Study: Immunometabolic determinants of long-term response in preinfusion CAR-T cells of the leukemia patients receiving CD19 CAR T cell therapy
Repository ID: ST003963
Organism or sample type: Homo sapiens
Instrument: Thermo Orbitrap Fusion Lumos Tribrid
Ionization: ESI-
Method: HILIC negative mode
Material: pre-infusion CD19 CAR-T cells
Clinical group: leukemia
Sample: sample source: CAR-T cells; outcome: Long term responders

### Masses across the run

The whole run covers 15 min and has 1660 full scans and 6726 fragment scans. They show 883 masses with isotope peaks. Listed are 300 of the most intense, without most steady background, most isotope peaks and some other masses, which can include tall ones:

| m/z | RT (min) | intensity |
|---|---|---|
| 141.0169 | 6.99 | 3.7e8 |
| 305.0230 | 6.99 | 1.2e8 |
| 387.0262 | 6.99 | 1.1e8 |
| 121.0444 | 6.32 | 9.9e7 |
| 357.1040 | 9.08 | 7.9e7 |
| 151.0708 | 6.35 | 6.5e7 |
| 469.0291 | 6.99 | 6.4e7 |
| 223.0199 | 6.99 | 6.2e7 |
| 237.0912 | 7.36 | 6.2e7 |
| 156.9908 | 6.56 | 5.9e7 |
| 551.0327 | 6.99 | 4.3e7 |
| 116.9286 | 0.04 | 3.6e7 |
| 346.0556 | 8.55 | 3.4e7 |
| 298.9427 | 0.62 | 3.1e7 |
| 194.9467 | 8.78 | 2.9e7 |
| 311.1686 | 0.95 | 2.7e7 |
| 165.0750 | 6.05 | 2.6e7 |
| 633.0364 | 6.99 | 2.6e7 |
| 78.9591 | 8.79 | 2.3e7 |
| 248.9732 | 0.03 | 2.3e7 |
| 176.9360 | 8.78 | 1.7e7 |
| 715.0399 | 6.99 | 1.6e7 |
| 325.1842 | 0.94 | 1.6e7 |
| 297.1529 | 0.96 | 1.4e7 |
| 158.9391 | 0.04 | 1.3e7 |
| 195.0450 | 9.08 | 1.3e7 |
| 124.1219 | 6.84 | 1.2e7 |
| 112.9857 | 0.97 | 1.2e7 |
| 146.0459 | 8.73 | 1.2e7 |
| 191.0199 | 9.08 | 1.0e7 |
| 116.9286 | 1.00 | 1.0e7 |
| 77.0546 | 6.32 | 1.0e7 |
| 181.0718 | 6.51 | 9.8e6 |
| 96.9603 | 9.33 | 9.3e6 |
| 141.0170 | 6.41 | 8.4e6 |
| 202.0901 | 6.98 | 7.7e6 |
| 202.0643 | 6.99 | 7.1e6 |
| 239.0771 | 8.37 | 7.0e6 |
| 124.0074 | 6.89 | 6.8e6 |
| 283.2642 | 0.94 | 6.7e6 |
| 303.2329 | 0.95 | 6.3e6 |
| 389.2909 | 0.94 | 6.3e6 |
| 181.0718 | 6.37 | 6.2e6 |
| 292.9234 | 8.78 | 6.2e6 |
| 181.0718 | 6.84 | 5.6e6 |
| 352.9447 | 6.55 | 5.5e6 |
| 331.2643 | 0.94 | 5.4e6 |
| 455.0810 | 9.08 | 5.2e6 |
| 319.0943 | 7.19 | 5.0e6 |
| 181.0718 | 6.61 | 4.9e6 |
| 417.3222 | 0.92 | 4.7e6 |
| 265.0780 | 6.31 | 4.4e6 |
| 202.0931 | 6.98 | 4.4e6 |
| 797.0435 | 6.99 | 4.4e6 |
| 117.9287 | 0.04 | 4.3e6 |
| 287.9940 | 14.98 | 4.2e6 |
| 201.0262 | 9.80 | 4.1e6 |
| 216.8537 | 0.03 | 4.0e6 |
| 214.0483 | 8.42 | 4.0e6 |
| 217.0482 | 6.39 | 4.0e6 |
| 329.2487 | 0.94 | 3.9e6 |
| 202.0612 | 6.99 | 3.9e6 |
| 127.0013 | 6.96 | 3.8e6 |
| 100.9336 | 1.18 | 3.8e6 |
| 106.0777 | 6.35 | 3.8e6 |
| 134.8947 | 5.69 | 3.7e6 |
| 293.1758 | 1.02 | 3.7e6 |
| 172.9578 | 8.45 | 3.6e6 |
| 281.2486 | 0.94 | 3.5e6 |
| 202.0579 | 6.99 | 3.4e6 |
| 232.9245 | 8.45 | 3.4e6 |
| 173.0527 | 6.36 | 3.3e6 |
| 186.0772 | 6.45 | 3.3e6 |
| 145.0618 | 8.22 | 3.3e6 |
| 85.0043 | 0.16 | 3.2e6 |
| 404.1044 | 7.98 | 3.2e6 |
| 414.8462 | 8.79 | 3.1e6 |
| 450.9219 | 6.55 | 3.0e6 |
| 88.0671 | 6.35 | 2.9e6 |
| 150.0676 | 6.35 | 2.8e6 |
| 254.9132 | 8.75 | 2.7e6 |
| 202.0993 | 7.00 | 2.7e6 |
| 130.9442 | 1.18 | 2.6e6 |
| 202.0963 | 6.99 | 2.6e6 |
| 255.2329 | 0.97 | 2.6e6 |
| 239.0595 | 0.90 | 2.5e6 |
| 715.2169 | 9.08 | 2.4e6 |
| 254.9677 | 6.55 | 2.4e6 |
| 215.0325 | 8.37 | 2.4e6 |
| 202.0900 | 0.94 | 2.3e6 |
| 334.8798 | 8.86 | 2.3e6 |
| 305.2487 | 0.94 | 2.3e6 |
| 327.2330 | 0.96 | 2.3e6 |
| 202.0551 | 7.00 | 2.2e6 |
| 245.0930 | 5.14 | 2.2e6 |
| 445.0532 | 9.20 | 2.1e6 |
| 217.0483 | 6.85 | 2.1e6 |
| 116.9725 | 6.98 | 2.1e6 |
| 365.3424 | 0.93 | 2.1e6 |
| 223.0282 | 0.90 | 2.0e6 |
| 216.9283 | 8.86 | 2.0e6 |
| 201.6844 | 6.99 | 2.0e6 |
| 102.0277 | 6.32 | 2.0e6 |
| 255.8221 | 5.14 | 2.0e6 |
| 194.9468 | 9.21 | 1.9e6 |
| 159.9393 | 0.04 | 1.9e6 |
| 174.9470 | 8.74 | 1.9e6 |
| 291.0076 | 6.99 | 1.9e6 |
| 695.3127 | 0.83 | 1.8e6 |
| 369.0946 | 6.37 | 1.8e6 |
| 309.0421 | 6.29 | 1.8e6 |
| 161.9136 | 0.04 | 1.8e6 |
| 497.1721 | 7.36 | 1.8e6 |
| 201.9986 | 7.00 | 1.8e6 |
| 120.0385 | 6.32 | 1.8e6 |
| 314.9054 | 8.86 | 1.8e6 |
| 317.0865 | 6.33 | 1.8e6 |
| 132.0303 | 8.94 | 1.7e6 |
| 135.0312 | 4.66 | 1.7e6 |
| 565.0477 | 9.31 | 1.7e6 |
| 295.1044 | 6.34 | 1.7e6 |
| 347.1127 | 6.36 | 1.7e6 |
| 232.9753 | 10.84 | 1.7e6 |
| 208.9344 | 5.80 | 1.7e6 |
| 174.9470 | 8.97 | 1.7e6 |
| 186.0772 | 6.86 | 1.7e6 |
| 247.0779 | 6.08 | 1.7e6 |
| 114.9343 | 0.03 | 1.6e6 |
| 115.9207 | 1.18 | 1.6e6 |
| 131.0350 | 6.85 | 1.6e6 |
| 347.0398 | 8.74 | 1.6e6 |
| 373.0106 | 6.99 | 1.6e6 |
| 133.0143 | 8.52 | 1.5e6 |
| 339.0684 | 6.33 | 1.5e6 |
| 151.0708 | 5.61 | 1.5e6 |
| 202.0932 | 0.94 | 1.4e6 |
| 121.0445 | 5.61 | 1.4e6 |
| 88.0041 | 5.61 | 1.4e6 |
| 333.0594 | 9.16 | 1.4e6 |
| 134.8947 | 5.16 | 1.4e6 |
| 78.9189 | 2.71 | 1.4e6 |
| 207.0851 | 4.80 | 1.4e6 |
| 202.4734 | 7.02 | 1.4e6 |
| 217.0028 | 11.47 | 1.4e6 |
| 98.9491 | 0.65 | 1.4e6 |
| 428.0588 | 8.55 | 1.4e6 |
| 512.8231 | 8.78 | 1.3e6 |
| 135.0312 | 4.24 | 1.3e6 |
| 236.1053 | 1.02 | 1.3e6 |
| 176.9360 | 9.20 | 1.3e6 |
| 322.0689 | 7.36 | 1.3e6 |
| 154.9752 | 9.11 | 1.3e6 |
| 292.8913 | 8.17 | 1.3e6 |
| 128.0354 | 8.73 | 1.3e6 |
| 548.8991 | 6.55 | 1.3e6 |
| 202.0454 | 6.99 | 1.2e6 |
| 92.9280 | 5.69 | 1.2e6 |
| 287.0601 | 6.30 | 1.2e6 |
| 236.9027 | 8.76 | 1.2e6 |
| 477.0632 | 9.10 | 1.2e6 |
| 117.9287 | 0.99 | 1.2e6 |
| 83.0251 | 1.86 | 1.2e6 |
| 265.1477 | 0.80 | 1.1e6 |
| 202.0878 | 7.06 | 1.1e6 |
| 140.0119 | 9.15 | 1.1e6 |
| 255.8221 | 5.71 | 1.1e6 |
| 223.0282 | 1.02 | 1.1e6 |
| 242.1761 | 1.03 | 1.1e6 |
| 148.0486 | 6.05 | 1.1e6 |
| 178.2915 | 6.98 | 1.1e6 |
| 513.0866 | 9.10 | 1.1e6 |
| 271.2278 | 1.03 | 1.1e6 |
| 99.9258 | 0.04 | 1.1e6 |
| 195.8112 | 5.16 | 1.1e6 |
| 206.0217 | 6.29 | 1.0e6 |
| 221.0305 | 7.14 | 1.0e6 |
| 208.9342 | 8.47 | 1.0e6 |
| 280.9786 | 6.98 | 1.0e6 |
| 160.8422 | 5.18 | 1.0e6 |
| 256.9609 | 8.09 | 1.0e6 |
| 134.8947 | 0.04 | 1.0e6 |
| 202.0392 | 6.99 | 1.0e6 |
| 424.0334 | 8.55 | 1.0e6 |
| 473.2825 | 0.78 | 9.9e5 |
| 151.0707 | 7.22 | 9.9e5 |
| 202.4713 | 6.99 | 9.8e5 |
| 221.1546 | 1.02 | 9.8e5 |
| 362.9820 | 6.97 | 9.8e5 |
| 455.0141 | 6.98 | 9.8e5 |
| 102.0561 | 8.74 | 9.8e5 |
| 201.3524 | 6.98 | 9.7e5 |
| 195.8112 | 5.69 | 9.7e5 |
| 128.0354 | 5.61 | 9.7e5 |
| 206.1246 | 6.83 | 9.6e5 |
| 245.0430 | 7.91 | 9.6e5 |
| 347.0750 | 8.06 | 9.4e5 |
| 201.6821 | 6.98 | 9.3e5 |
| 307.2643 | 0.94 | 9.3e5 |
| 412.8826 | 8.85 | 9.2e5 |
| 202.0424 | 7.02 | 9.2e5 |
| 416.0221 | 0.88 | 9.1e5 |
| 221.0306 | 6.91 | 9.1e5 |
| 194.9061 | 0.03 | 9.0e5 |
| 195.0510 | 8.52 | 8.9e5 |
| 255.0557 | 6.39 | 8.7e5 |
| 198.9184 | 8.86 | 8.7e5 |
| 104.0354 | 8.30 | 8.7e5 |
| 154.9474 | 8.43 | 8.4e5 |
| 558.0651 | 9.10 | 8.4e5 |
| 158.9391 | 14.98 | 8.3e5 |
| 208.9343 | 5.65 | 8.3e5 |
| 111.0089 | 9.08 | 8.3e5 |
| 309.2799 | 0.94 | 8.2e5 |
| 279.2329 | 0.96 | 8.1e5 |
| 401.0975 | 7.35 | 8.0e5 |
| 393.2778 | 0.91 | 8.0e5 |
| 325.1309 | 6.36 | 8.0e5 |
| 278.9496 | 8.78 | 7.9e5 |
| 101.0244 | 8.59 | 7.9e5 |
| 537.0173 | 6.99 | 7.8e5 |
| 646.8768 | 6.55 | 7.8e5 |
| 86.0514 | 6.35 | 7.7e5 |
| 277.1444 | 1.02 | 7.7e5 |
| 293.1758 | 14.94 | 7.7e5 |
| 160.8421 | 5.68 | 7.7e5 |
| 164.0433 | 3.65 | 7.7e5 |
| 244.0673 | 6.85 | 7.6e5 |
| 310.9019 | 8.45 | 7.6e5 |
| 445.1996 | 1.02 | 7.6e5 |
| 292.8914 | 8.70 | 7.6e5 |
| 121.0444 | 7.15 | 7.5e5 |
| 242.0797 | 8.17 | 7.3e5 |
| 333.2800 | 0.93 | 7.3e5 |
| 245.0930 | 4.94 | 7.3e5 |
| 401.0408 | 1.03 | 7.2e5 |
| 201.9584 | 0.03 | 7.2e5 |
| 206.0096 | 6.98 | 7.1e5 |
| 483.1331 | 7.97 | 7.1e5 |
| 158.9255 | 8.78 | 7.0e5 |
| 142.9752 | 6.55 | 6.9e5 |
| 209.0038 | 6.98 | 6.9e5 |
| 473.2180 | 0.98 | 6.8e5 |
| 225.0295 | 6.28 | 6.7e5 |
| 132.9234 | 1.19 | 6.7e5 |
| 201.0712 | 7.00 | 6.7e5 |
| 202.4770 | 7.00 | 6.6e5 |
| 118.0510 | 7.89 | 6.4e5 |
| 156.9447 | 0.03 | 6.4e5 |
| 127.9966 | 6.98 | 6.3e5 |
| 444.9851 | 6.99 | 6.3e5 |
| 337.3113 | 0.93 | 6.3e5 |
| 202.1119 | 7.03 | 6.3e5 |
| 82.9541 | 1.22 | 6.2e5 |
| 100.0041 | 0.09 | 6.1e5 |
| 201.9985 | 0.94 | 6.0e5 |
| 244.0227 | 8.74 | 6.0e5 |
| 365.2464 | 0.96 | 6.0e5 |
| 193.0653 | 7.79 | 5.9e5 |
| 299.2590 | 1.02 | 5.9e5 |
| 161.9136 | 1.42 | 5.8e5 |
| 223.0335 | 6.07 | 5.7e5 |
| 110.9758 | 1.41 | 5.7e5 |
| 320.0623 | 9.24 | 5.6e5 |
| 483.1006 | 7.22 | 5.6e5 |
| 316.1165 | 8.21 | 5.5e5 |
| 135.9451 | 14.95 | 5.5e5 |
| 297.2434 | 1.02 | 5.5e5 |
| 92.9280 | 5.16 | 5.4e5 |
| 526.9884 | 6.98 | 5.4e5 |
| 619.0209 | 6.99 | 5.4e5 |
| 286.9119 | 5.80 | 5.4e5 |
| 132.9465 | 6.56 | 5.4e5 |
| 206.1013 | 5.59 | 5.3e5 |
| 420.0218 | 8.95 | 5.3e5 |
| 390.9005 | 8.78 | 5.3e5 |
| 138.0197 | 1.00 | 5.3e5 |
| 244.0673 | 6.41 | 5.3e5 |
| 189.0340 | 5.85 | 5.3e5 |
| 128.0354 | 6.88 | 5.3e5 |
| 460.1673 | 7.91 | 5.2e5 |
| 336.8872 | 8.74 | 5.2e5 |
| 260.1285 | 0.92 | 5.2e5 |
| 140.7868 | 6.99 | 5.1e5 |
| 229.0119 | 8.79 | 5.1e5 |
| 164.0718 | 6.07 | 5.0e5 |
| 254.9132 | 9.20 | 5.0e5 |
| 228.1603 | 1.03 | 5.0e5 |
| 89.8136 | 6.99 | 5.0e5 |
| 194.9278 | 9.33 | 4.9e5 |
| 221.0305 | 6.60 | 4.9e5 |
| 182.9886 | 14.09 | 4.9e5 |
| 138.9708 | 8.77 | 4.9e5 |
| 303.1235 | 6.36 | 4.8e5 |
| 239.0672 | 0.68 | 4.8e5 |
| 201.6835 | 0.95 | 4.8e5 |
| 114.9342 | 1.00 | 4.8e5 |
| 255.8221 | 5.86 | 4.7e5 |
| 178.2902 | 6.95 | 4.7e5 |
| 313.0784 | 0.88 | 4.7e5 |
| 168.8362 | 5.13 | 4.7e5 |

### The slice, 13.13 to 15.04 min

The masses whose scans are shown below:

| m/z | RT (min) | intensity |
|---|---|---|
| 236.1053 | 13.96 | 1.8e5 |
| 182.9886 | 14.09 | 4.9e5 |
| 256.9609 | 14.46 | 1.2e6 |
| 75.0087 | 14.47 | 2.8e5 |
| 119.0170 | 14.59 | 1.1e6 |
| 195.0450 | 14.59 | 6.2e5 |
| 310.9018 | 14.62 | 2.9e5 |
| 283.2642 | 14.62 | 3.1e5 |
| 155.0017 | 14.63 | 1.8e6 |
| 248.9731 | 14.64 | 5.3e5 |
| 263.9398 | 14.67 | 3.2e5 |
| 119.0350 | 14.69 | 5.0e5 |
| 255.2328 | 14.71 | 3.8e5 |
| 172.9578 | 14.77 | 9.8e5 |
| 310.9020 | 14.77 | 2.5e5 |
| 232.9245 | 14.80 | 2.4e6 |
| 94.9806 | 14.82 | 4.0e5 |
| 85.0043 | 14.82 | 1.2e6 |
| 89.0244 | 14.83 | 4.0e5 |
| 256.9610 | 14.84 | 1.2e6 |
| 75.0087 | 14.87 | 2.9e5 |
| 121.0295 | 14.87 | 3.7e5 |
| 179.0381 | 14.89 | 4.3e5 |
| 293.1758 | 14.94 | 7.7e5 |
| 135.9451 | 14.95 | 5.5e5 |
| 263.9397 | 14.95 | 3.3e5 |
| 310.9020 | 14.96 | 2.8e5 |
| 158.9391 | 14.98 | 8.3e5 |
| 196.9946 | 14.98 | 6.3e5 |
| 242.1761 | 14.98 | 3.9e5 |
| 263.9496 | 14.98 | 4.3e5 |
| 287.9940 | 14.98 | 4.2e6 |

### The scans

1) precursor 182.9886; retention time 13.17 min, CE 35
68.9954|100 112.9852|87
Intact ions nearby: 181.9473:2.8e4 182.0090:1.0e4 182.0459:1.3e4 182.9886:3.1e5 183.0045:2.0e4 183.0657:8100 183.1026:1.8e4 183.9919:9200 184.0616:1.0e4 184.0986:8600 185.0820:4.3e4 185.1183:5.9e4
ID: Composition C3HF6O2-; not identified further. (p = 0.95).
Fragment ions: 68.9954 CF3- (loss of C2HF3O2); 112.9852 C2F3O2- (loss of CHF3)

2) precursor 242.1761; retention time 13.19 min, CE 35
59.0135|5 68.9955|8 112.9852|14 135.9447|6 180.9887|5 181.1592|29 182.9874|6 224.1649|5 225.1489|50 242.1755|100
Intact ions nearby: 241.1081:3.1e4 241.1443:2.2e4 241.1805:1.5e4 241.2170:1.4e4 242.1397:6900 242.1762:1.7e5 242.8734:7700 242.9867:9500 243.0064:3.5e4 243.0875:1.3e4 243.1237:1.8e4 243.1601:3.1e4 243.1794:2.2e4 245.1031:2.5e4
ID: Ion C13H24NO3-, likely [M-H]- of C13H25NO3; structure open. (p = 0.99). Class: Fatty Acyls.
Fragment ions: 59.0135 C2H3O2- (loss of C11H21NO); 181.1592 C12H21O- (loss of CH3NO2); 224.1649 C13H22NO2- (loss of H2O); 225.1489 C13H21O3- (loss of NH3); 242.1755 C13H24NO3- (precursor)
Chance of each structure for C13H25NO3 [M-H]-: 13-amino-13-oxotridecanoic acid, NC(=O)CCCCCCCCCCCC(=O)O (in silico) (0.18); something else (0.82)

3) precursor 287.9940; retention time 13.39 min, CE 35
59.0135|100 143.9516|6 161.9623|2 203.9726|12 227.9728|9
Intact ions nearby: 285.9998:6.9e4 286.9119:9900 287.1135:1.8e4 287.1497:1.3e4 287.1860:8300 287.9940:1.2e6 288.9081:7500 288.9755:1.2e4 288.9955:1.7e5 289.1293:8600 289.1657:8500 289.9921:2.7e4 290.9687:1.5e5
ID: Low-mass fragments fit 59.0135 C2H3O2-. Candidate ion formulas, none certain: C8H8N3O5P2- 0.09.

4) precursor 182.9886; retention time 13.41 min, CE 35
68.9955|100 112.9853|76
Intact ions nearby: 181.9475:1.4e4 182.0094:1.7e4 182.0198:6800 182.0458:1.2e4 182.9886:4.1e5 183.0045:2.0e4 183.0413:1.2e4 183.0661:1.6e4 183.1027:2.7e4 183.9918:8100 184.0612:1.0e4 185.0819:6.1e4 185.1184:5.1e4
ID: Composition C3HF6O2-; not identified further. A better scan would help confirm this. (p = 0.97).
Fragment ions: 68.9955 CF3- (loss of C2HF3O2); 112.9853 C2F3O2- (loss of CHF3)

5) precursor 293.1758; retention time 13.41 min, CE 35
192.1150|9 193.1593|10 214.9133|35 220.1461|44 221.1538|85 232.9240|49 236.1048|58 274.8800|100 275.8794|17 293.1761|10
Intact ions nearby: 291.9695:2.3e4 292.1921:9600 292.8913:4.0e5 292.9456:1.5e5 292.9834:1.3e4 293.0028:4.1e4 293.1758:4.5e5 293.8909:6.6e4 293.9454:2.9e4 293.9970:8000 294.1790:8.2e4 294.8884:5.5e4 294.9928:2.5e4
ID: Ion C17H25O4-, likely [M-H]- of C17H26O4; structure open. The spectrum may be mixed.

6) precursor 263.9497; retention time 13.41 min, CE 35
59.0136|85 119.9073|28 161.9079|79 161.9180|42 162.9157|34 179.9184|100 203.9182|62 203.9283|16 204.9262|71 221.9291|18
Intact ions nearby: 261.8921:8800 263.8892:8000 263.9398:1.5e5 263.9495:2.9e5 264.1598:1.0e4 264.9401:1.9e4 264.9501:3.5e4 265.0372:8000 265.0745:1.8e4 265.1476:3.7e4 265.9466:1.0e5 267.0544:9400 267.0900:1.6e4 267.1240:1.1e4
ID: Likely inorganic or metal-containing ion. (p = 0.80)

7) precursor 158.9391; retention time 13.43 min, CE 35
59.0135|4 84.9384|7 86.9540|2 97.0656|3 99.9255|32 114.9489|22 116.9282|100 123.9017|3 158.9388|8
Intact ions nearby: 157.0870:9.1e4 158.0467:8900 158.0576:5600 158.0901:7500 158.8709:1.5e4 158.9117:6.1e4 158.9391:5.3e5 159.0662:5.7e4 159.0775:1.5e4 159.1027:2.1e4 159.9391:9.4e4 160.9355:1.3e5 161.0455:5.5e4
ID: Likely inorganic or metal-containing ion. (p = 0.80)

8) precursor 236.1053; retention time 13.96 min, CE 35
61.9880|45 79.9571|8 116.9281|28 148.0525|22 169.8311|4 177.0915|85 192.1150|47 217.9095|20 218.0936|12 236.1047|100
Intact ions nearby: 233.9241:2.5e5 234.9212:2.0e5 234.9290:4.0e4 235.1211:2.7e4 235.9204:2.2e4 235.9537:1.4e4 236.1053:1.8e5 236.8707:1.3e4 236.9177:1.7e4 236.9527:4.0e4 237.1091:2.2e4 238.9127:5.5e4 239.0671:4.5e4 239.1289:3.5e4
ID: Mass differences fit H2O to 218.0936, CO2 to 192.1150.

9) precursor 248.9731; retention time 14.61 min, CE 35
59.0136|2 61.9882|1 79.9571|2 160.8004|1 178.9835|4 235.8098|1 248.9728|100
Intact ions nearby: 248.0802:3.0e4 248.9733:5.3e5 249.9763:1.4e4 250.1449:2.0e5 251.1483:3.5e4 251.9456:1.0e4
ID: Likely inorganic or metal-containing ion. A better scan would help confirm this. (p = 0.78)

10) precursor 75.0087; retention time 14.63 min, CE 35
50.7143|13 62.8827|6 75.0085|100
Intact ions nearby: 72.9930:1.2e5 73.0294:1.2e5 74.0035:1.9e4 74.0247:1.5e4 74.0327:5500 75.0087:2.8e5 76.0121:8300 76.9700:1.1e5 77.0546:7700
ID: Composition C2H3O3-; not identified further. A better scan would help confirm this.

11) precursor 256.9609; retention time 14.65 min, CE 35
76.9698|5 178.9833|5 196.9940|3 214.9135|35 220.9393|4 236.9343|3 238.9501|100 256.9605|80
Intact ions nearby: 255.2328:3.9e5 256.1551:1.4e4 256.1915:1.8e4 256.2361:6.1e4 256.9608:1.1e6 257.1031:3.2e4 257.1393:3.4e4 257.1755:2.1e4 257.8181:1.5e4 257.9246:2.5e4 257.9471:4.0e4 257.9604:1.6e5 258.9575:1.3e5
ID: Likely inorganic or metal-containing ion. (p = 0.80)

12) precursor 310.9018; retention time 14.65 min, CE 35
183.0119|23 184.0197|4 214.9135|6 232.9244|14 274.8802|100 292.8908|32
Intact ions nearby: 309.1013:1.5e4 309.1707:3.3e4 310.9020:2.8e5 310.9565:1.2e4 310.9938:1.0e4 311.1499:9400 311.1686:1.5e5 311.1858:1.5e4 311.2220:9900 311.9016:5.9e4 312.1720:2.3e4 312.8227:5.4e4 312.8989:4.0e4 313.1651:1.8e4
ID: Mass differences fit H2O to 292.8908, 2 H2O to 274.8802.

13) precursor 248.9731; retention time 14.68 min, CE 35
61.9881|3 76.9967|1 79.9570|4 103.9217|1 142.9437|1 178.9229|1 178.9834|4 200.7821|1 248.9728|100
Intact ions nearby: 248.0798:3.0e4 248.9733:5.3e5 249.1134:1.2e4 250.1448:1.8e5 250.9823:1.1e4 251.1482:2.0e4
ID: Likely inorganic or metal-containing ion. (p = 0.80)

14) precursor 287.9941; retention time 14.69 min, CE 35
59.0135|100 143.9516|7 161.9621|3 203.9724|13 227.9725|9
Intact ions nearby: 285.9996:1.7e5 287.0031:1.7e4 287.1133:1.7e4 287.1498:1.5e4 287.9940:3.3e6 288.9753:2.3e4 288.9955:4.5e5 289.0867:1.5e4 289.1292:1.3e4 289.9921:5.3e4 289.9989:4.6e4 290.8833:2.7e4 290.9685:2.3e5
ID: Low-mass fragments fit 59.0135 C2H3O2-. Candidate ion formulas, none certain: C8H8N3O5P2- 0.28.

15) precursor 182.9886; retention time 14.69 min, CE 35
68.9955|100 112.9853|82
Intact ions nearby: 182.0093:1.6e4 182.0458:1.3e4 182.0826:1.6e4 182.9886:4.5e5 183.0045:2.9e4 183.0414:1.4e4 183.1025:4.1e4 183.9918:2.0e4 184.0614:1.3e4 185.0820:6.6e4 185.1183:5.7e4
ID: Composition C3HF6O2-; not identified further. A better scan would help confirm this. (p = 0.98).
Fragment ions: 68.9955 CF3- (loss of C2HF3O2); 112.9853 C2F3O2- (loss of CHF3)

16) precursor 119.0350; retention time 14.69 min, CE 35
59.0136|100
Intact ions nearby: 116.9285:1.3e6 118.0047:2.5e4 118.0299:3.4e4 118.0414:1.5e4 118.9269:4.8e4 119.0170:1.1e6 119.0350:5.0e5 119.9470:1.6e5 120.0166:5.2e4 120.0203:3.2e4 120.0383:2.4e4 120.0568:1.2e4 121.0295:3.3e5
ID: Composition C4H7O4-; not identified further. (p = 1.00) The spectrum may be mixed.
Fragment ions: 59.0136 C2H3O2- (loss of C2H4O2)

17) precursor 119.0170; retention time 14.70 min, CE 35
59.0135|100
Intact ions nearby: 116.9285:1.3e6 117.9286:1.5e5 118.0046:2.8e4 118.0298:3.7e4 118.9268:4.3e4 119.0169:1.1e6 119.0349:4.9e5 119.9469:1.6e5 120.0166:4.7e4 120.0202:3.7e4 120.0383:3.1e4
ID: Ion C4H7O2S-, likely [M-H]- of C4H8O2S; structure open. (p = 0.89).
Fragment ions: 59.0135 C2H3O2- (loss of C2H4S)
Chance of each structure for C4H8O2S [M-H]-: 3-(Methylthio)propionic acid, CSCCC(=O)O (0.16); 2-sulfanylethyl acetate, CC(=O)OCCS (0.03); something else (0.81)

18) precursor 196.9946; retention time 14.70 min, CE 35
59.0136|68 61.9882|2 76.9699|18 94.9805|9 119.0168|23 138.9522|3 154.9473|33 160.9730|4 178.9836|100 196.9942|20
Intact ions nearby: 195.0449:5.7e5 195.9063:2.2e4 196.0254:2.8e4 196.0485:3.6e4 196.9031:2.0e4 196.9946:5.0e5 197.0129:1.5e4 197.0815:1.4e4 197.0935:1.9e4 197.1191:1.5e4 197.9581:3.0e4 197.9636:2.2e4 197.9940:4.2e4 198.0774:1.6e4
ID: Mass differences fit H2O to 178.9836, C3H6 to 154.9473. Candidate ion formulas, none certain: C5H9O4S2- 0.82. If right, neutral C5H10O4S2, [M-H]-. Assuming C5H9O4S2-: peaks explained: 178.9836 C5H7O3S2-, 160.9730 C5H5O2S2-, 154.9473 C2H3O4S2-, 119.0168 C4H7O2S-, 94.9805 CH3O3S-, 76.9699 CHO2S-, 59.0136 C2H3O2-.

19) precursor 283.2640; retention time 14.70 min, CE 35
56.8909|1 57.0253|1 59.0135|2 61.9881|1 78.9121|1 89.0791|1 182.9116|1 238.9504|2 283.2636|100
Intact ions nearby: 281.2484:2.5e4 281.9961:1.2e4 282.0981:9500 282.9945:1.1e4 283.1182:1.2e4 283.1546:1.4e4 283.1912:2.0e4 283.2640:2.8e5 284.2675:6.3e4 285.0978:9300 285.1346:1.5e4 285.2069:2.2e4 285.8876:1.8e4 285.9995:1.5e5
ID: Ion formula probably C18H35O2-.

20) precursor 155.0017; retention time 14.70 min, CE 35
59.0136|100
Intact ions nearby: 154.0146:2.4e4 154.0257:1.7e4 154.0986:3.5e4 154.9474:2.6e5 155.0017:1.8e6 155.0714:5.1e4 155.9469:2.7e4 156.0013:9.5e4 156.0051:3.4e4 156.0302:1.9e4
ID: Ion formula probably C3H7O5S-. This spectrum alone may not be enough to confirm it. (p = 0.84).
Fragment ions: 59.0136 C2H3O2- (loss of CH4O3S)
Chance of each structure for C3H8O5S [M-H]-: LLQ, O=S(=O)(O)CC(O)CO (0.45); 2,2-dihydroxypropane-1-sulfonic acid, CC(O)(O)CS(=O)(=O)O (0.03); something else (0.52)

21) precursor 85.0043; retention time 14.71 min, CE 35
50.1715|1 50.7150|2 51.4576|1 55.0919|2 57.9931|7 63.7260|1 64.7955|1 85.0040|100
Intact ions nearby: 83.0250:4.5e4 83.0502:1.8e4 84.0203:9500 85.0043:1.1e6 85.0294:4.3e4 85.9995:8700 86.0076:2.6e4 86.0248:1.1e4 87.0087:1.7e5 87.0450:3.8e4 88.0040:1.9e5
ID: Composition C2HN2O2-; not identified further. A better scan would help confirm this.

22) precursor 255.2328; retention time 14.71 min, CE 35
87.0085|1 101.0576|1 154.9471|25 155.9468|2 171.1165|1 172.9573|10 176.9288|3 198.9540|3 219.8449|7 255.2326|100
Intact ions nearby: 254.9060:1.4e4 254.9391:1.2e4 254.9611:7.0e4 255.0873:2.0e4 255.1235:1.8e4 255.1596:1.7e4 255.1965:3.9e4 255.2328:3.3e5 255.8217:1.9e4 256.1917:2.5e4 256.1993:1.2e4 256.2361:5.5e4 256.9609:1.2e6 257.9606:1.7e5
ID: Composition C16H31O2-; not identified further.

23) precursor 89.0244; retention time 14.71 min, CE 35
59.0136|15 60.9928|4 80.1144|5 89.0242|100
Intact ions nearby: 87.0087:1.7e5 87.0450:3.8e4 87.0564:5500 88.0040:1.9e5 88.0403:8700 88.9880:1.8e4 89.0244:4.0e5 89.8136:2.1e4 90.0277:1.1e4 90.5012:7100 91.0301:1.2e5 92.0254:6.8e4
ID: Ion C3H5O3-, likely [M-H]- of C3H6O3; structure open. (p = 0.77).
Fragment ions: 59.0136 C2H3O2- (loss of CH2O); 60.9928 CHO3- (loss of C2H4); 89.0242 C3H5O3- (precursor)
Chance of each structure for C3H6O3 [M-H]-: oxetane-2,2-diol, OC1(O)CCO1 (0.07); 3-hydroxypropionic acid, O=C(O)CCO (0.06); Methoxyacetic acid, COCC(=O)O (0.03); 3-(hydroxymethyl)oxiran-2-ol, OCC1OC1O (0.03); something else (0.81)

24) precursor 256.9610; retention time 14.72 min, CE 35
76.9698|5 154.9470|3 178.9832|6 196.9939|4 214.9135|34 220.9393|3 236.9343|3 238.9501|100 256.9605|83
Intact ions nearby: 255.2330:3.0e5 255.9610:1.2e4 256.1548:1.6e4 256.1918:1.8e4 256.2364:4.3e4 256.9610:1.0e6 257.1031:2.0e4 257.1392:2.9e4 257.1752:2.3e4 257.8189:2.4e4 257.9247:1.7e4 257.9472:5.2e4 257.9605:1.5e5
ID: Likely inorganic or metal-containing ion. (p = 0.80)

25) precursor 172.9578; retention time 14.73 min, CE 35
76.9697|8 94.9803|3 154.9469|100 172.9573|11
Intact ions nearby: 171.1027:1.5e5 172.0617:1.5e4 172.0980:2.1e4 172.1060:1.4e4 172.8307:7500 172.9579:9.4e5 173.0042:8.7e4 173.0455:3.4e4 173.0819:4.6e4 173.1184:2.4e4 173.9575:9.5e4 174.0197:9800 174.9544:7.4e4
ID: Likely inorganic or metal-containing ion. (p = 0.80)

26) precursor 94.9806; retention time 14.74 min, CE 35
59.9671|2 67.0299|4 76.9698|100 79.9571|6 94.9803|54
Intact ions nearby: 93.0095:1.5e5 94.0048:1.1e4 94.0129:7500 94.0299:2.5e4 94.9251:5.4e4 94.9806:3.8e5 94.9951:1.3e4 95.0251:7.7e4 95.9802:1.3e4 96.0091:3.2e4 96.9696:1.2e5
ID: Likely inorganic or metal-containing ion. (p = 0.80)

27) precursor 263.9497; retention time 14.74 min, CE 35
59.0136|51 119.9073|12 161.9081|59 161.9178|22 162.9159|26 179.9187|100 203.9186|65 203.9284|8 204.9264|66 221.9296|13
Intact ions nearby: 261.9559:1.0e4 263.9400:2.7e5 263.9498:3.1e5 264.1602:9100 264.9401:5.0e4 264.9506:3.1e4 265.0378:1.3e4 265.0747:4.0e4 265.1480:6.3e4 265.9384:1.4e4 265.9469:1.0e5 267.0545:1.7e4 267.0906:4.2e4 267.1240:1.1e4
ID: Likely inorganic or metal-containing ion. (p = 0.80)

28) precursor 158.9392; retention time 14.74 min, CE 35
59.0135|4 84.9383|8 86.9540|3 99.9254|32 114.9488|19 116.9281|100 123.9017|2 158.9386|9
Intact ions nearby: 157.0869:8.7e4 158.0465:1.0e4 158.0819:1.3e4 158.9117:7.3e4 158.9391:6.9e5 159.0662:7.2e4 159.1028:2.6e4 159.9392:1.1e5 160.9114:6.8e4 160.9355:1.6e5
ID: Likely inorganic or metal-containing ion. (p = 0.80)

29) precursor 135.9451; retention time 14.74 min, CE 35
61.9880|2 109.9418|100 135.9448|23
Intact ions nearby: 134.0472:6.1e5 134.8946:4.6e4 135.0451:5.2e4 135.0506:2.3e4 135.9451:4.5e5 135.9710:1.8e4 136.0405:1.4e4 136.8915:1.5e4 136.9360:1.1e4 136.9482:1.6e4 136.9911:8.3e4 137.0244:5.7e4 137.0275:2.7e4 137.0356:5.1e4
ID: Likely inorganic or metal-containing ion. (p = 0.80)

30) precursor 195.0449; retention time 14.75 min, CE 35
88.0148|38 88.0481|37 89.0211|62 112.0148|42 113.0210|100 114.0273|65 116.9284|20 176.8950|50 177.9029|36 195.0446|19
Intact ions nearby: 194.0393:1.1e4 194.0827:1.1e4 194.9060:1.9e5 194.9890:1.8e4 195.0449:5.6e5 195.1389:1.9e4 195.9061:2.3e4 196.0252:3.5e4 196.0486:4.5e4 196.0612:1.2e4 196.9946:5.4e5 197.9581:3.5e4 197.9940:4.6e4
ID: Ion formula probably C5H11N2O4S-. This spectrum alone may not be enough to confirm it. Much of the strong signal is not assigned to this ion.

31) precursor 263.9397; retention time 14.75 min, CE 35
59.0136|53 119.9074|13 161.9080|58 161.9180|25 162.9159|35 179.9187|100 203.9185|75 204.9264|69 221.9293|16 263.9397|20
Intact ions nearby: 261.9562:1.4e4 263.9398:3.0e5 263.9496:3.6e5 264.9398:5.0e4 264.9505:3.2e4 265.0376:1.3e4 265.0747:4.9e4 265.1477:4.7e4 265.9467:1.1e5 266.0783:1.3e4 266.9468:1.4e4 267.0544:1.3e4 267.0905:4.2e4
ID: Likely inorganic or metal-containing ion. (p = 0.80) The spectrum may be mixed.

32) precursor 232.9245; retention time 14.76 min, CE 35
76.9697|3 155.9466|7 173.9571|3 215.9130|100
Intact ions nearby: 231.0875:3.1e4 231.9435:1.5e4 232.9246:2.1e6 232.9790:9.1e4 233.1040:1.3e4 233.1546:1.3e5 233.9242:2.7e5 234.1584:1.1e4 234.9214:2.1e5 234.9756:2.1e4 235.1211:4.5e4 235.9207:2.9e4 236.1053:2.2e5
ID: Likely inorganic or metal-containing ion. (p = 0.80)

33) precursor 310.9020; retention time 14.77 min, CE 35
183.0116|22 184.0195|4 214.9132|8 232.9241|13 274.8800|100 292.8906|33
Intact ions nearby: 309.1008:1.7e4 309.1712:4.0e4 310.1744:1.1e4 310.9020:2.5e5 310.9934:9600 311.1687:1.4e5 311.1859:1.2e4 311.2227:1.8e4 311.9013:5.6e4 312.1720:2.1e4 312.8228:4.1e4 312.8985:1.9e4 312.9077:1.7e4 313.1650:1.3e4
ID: Mass differences fit H2O to 292.8906, 2 H2O to 274.8800.

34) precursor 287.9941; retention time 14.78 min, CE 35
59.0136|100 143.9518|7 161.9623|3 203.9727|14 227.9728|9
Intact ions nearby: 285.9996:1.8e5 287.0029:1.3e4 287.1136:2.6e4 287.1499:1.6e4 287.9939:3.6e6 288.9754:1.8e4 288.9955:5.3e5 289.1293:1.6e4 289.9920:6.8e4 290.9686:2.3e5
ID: Low-mass fragments fit 59.0136 C2H3O2-. Candidate ion formulas, none certain: C8H8N3O5P2- 0.27.

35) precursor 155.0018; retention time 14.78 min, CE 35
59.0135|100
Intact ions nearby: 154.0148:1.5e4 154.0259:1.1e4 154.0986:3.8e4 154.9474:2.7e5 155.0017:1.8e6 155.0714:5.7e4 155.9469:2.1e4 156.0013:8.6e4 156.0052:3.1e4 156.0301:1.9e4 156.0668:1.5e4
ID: Ion formula probably C3H7O5S-. This spectrum alone may not be enough to confirm it. (p = 0.84).
Fragment ions: 59.0135 C2H3O2- (loss of CH4O3S)
Chance of each structure for C3H8O5S [M-H]-: LLQ, O=S(=O)(O)CC(O)CO (0.45); 2,2-dihydroxypropane-1-sulfonic acid, CC(O)(O)CS(=O)(=O)O (0.03); something else (0.52)

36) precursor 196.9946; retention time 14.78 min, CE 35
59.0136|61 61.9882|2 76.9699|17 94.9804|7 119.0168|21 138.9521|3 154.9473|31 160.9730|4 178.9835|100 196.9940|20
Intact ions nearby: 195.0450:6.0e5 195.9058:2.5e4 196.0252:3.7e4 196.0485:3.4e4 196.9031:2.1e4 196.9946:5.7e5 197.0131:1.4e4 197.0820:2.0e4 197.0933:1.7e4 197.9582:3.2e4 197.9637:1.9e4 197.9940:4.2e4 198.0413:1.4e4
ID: Mass differences fit H2O to 178.9835, C3H6 to 154.9473. Candidate ion formulas, none certain: C5H9O4S2- 0.87. If right, neutral C5H10O4S2, [M-H]-. Assuming C5H9O4S2-: fragments: 178.9835 C5H7O3S2-, 154.9473 C2H3O4S2-, 119.0168 C4H7O2S-, 94.9804 CH3O3S-, 76.9699 CHO2S-, 59.0136 C2H3O2-.

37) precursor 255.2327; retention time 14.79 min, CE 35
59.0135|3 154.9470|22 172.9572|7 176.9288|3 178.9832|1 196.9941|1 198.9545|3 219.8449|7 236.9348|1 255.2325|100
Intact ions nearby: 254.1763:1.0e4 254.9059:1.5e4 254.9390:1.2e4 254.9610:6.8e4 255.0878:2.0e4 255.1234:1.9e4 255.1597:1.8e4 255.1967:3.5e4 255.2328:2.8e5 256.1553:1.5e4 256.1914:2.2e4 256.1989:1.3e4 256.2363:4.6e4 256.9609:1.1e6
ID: Composition C16H31O2-; not identified further.

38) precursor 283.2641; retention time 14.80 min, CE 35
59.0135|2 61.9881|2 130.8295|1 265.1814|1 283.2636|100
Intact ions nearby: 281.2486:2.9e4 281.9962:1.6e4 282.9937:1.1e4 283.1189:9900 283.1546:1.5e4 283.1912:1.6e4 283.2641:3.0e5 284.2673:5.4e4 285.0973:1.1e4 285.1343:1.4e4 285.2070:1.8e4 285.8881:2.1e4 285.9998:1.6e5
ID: Composition C18H35O2-; not identified further.

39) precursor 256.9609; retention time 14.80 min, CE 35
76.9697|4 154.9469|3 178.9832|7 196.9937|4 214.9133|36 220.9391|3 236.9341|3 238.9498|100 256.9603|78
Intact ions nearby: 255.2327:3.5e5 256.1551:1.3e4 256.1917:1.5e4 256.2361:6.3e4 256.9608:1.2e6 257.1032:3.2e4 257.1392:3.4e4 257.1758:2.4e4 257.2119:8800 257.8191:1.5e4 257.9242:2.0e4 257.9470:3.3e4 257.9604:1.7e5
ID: Likely inorganic or metal-containing ion. (p = 0.80)

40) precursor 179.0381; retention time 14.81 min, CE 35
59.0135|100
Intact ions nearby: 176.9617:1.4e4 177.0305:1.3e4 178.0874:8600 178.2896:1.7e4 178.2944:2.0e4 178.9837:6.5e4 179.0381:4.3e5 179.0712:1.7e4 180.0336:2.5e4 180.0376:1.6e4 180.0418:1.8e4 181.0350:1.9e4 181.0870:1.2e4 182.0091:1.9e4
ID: Ion formula probably C6H11O4S-. (p = 0.54).
Fragment ions: 59.0135 C2H3O2- (loss of C4H8O2S)

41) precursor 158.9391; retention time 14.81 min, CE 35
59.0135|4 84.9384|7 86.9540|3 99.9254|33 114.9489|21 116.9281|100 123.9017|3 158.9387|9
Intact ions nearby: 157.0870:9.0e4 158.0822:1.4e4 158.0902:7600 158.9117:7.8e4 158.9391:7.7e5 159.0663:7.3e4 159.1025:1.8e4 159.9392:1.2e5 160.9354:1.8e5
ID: Likely inorganic or metal-containing ion. (p = 0.80)

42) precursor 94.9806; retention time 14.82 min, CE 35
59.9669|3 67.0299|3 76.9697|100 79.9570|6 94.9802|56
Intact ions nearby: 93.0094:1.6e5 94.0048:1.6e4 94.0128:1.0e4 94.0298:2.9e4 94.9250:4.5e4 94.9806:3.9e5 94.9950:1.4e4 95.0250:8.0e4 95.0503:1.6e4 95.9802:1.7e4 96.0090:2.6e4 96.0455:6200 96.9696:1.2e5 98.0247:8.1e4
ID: Likely inorganic or metal-containing ion. (p = 0.80)

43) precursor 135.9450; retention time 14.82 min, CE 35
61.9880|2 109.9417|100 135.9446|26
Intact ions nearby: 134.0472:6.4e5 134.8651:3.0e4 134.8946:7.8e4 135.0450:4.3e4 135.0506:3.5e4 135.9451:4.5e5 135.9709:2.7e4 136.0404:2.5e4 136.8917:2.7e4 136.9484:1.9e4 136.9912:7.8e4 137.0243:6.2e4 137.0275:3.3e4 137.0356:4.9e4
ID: Likely inorganic or metal-containing ion. (p = 0.80)

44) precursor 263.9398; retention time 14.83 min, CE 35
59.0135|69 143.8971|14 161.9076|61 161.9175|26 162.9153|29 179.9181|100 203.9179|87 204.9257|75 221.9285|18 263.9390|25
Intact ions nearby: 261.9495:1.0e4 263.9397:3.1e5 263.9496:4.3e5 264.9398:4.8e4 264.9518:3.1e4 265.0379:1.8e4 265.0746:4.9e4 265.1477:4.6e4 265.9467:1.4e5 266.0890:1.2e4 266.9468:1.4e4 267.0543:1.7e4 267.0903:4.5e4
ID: Likely inorganic or metal-containing ion. (p = 0.80) The spectrum may be mixed.

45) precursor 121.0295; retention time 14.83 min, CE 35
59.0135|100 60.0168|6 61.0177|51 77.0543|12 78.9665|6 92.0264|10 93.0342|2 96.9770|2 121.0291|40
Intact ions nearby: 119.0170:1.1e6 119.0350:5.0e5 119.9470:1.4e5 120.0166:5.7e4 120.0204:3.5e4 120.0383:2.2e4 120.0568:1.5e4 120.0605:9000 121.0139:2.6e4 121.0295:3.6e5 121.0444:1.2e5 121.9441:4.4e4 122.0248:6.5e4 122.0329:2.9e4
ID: Ion C7H5O2-, likely [M-H]- of C7H6O2; structure open.

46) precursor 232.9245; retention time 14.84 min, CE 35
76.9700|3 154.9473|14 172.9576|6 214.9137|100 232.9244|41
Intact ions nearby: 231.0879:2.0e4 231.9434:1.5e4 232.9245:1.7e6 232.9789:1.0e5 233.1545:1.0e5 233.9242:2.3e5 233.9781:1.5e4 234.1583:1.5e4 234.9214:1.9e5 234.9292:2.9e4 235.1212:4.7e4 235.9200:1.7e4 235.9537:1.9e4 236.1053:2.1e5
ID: Likely inorganic or metal-containing ion. (p = 0.80)

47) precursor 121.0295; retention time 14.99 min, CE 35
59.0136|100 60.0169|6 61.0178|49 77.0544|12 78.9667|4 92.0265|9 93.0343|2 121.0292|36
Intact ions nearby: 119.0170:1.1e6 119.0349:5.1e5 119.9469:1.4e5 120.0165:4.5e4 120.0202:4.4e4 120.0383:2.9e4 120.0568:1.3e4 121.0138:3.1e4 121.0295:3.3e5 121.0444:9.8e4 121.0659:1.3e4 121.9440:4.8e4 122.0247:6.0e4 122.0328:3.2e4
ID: Ion C7H5O2-, likely [M-H]- of C7H6O2; structure open.

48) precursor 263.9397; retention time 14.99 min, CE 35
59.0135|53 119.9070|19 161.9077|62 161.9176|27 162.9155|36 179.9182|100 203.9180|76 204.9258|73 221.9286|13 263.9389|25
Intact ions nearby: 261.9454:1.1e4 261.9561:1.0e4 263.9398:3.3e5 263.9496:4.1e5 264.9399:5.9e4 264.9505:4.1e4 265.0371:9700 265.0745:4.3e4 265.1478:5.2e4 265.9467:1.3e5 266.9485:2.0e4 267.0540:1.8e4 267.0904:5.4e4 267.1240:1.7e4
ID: Likely inorganic or metal-containing ion. (p = 0.80) The spectrum may be mixed.

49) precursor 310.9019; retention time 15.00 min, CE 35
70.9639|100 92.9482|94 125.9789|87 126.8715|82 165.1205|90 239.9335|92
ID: Likely inorganic or metal-containing ion. (p = 0.65)

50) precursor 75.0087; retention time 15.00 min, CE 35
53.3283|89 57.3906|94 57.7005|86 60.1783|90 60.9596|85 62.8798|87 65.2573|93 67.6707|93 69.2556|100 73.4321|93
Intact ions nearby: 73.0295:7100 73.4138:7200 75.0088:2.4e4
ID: Ion formula probably C2H3O3-. Much of the strong signal is not assigned to this ion.

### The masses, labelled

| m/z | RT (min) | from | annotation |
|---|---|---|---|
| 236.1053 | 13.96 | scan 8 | unlabelled |
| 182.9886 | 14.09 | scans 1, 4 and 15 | C3HF6O2- |
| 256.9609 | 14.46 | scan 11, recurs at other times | probably an inorganic or metal-containing ion (perhaps background, or a peak's tail) |
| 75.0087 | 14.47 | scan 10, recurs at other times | probably C2H3O3- (perhaps background, or a peak's tail) |
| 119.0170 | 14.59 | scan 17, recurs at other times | probably C4H8O2S [M-H]- (perhaps background, or a peak's tail) |
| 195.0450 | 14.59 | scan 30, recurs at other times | tentatively C5H11N2O4S- (the spectrum may be mixed) (perhaps background, or a peak's tail) |
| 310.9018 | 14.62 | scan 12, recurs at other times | unlabelled (perhaps background, or a peak's tail) |
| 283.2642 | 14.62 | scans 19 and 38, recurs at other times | tentatively C18H35O2- (perhaps background, or a peak's tail) |
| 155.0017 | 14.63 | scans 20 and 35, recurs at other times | tentatively C3H7O5S- (perhaps background, or a peak's tail) |
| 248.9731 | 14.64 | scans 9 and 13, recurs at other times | probably an inorganic or metal-containing ion (perhaps background, or a peak's tail) |
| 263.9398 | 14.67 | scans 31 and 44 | probably an inorganic or metal-containing ion |
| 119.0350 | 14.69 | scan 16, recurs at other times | C4H7O4- (the spectrum may be mixed) (perhaps background, or a peak's tail) |
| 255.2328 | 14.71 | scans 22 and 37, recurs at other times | probably C16H31O2- (perhaps background, or a peak's tail) |
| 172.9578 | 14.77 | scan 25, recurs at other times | probably an inorganic or metal-containing ion (perhaps background, or a peak's tail) |
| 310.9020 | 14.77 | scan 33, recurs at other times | unlabelled (perhaps background, or a peak's tail) |
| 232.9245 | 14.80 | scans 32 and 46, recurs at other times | probably an inorganic or metal-containing ion (perhaps background, or a peak's tail) |
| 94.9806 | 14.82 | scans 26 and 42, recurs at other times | probably an inorganic or metal-containing ion (perhaps background, or a peak's tail) |
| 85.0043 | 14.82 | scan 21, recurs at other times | probably C2HN2O2- (perhaps background, or a peak's tail) |
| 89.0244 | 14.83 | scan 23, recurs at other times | probably C3H6O3 [M-H]- (perhaps background, or a peak's tail) |
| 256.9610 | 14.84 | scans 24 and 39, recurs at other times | probably an inorganic or metal-containing ion (perhaps background, or a peak's tail) |
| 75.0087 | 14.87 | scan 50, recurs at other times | tentatively C2H3O3- (the spectrum may be mixed) (perhaps background, or a peak's tail) |
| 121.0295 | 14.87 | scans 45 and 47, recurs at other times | probably C7H6O2 [M-H]- (perhaps background, or a peak's tail) |
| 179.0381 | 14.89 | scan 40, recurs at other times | tentatively C6H11O4S- (perhaps background, or a peak's tail) |
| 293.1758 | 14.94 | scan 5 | probably C17H26O4 [M-H]- (the spectrum may be mixed) |
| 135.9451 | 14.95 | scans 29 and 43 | probably an inorganic or metal-containing ion |
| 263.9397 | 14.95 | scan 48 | probably an inorganic or metal-containing ion |
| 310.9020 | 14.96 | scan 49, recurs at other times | probably an inorganic or metal-containing ion (perhaps background, or a peak's tail) |
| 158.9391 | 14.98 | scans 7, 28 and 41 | probably an inorganic or metal-containing ion |
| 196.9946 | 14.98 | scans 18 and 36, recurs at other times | unlabelled (perhaps background, or a peak's tail) |
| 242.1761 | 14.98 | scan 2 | probably C13H25NO3 [M-H]- |
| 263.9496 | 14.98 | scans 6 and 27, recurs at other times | probably an inorganic or metal-containing ion (perhaps background, or a peak's tail) |
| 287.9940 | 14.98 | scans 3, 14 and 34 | unlabelled |